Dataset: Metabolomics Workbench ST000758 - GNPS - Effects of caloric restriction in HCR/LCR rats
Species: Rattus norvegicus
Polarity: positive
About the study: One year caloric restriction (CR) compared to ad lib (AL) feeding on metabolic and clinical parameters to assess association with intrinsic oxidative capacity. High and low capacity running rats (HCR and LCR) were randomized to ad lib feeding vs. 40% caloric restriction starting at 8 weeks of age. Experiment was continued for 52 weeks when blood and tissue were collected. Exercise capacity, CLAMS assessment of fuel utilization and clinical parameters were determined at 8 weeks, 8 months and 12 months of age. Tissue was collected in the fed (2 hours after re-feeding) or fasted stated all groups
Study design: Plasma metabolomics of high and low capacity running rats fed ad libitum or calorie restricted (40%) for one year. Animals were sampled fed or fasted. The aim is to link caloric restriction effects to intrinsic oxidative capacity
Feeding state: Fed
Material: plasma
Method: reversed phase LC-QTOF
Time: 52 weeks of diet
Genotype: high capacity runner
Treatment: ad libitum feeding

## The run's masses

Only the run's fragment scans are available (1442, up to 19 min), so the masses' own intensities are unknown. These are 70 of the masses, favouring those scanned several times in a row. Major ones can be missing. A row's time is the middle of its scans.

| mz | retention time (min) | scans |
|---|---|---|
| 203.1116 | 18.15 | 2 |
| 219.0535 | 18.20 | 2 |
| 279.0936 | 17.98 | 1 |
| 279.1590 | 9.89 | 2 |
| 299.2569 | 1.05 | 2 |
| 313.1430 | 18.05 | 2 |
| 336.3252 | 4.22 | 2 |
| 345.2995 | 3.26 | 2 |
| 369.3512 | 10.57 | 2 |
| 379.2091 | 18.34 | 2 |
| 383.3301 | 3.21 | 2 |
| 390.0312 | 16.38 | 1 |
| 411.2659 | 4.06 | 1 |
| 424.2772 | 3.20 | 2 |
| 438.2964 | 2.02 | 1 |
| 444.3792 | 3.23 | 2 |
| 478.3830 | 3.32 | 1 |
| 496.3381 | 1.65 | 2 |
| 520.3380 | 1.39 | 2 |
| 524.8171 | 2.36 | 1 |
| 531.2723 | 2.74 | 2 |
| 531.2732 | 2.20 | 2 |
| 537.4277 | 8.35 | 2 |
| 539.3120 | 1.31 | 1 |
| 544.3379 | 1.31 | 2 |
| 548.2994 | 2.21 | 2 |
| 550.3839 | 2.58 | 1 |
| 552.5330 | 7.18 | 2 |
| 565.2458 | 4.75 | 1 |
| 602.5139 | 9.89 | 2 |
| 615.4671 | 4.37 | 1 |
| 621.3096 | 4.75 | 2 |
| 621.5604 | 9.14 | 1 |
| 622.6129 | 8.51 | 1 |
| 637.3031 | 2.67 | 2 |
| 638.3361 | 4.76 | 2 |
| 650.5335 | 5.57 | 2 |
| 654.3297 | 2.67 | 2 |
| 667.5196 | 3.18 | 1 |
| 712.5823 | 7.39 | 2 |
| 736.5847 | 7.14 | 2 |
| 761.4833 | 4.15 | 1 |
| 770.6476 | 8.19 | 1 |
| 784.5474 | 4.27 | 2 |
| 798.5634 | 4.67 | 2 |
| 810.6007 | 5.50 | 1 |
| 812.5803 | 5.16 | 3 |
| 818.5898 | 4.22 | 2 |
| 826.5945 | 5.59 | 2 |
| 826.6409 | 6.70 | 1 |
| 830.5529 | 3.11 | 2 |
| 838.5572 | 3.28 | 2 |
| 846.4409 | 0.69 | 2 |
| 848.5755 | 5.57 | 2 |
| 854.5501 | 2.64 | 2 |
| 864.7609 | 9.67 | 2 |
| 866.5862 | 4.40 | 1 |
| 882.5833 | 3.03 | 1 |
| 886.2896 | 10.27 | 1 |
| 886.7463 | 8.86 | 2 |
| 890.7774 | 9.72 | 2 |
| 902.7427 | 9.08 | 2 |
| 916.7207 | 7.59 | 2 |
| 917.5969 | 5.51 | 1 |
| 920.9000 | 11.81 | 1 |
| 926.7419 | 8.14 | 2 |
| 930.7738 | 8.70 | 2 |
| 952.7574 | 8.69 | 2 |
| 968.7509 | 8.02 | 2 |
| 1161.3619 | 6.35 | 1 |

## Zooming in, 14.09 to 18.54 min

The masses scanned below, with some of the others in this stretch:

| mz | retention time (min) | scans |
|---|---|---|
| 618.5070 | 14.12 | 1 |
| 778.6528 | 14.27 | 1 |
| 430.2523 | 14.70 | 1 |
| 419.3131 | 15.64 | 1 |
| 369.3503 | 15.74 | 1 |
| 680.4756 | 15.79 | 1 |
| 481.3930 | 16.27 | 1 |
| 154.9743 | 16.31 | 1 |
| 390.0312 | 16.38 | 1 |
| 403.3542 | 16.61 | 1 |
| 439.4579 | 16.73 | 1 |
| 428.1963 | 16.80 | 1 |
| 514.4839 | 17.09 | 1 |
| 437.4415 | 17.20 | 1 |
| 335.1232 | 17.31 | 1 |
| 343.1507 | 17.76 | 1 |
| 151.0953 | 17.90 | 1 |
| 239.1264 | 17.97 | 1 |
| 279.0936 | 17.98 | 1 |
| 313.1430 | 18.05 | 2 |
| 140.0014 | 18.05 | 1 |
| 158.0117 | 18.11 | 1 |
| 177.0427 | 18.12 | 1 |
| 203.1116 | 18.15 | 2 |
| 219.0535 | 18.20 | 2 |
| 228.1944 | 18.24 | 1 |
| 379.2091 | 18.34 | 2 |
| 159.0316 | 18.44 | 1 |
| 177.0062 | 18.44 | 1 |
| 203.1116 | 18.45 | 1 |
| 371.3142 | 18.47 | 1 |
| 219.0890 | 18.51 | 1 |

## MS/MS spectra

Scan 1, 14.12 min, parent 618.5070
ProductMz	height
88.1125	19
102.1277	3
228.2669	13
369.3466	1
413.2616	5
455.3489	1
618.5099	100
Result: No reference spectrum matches. No formula scored well. Small ions: 102.1277 C6H16N+, 88.1125 C5H14N+.

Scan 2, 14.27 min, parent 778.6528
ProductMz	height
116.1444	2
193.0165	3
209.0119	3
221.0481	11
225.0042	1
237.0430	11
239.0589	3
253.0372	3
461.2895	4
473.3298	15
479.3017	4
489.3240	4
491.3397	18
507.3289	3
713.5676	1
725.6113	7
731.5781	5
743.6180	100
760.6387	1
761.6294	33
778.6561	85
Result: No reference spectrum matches. No formula scored well. Neutral losses: NH3 to 761.6294, H2O + NH3 to 743.6180.

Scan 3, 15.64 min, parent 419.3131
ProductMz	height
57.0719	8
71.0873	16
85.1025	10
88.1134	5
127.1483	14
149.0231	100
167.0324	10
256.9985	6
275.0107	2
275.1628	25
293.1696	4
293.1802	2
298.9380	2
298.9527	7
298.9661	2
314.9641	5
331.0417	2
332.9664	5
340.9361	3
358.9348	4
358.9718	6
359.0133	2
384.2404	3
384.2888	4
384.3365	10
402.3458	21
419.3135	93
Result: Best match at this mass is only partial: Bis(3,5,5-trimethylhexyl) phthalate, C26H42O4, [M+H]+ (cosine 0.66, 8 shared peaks). Tentative formulas, best first: C26H43O4+, score 0.08. Small ions: 127.1483 C9H19+.

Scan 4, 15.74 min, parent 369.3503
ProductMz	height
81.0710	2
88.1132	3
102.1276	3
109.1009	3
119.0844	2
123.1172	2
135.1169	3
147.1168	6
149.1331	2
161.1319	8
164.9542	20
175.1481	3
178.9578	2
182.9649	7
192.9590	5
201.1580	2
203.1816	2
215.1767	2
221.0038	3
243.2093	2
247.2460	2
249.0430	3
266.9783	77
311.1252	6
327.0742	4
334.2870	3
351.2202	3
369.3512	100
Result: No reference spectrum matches. No formula scored well. Small ions: 161.1319 C12H17+, 147.1168 C11H15+.

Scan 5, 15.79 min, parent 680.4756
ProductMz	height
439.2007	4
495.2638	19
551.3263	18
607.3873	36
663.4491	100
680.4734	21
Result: Ion formula C42H67NO4P+; adduct and structure open.

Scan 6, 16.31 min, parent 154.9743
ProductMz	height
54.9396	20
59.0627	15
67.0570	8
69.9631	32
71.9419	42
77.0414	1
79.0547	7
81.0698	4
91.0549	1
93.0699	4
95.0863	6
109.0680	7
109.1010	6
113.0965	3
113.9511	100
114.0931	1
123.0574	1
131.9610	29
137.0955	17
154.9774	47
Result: Reads as inorganic or metal-containing ion.

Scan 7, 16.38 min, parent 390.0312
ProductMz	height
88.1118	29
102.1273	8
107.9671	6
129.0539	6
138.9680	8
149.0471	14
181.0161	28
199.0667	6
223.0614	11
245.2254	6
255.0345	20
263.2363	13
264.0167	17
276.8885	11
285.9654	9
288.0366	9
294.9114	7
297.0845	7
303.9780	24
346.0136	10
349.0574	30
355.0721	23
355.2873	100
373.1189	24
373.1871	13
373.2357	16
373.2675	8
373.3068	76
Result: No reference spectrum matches. No formula scored well. Small ions: 102.1273 C6H16N+, 88.1118 C5H14N+.

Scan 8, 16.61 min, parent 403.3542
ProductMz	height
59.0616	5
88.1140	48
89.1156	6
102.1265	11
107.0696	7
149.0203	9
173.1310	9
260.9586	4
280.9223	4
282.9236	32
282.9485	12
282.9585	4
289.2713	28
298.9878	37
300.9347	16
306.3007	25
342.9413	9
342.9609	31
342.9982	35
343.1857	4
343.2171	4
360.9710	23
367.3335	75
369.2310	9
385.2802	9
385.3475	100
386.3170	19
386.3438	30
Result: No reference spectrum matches. No formula scored well. Neutral losses: 2 H2O to 367.3335. Small ions: 107.0696 C4H11O3+.

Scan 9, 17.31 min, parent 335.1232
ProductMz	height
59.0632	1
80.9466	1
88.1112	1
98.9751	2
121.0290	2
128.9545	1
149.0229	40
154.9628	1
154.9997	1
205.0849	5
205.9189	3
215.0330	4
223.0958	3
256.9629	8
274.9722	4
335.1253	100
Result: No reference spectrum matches. Tentative formulas, best first: C16H19N2O6+, score 0.38.

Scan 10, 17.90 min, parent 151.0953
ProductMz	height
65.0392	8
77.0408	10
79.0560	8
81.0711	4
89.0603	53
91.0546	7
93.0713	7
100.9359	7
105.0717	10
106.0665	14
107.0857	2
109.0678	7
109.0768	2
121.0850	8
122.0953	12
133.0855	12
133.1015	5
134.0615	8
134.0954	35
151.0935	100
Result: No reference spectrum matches. No formula scored well. Neutral losses: H2O to 133.0855, CH2O to 121.0850. Small ions: 121.0850 C5H13O3+, 89.0603 C4H9O2+. Commonly read as 89.0603 (polyethylene glycol unit), though other structures fit.

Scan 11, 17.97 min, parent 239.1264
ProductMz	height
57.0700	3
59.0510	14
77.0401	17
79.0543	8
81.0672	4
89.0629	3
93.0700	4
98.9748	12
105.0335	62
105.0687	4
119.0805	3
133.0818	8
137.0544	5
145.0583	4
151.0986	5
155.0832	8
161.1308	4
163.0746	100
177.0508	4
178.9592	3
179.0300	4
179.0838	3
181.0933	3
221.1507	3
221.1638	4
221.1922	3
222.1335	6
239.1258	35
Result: Likely formula C13H18O4 ([M+H]+, ion C13H19O4+). This scan alone may not settle the call.
Peak assignments:
79.0543 = C6H7+
93.0700 = C7H9+
105.0335 = C7H5O+
163.0746 = C10H11O2+ (C3H8O2 lost)
239.1258 = C13H19O4+ precursor
Structure candidates for C13H18O4 [M+H]+, most likely first:
1-(2-hydroxypropoxy)propan-2-yl benzoate, CC(O)COCC(C)OC(=O)c1ccccc1: 16%
1-(1-hydroxypropan-2-yloxy)propan-2-yl benzoate, CC(CO)OCC(C)OC(=O)c1ccccc1: 9%
none of these: 75%

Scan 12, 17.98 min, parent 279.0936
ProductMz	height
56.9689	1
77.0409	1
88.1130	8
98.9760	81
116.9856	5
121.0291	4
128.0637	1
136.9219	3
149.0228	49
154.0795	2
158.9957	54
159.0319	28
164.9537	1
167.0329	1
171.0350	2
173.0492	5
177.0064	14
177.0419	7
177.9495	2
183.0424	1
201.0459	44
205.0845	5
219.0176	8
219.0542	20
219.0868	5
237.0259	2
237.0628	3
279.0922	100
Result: Ion formula C18H16OP+; adduct and structure open. Much of the strong signal is not assigned to this ion.

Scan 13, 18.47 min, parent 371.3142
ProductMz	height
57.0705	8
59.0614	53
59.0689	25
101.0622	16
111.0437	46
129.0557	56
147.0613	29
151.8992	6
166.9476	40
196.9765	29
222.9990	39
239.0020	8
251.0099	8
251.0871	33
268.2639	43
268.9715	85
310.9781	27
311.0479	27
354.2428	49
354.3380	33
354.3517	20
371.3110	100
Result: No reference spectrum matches. No formula scored well. Small ions: 59.0614 C2H7N2+, 57.0705 C4H9+.

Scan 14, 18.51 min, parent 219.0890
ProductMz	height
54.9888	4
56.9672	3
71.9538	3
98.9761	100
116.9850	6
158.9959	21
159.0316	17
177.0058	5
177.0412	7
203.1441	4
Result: Reads as metal adduct ion.

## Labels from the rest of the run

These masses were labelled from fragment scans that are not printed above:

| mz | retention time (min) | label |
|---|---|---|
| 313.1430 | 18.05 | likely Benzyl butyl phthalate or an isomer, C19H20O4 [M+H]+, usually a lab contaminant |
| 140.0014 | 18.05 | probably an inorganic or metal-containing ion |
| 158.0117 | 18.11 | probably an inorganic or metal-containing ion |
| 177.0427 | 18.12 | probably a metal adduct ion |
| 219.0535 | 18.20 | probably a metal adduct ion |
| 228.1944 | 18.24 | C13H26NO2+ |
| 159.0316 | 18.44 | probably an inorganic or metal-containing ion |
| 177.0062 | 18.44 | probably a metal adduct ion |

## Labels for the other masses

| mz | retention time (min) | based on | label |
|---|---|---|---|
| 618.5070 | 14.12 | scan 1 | unknown |
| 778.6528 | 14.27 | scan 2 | unknown |
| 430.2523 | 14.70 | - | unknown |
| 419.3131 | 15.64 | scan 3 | unknown |
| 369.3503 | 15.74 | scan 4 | unknown |
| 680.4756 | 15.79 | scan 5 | probably C42H67NO4P+ |
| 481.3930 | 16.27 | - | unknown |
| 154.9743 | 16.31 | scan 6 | probably an inorganic or metal-containing ion |
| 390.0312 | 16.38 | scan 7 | unknown |
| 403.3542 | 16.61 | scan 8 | unknown |
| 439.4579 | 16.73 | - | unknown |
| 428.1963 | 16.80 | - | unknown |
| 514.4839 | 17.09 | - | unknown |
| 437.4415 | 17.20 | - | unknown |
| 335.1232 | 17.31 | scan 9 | unknown |
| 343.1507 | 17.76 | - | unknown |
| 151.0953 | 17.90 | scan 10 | unknown |
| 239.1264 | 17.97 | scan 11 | probably C13H18O4 [M+H]+ |
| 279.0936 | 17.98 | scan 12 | probably C18H16OP+ (the spectrum may be mixed) |
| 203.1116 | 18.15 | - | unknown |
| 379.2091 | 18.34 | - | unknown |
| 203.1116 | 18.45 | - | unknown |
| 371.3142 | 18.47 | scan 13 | unknown |
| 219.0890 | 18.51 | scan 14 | probably a metal adduct ion |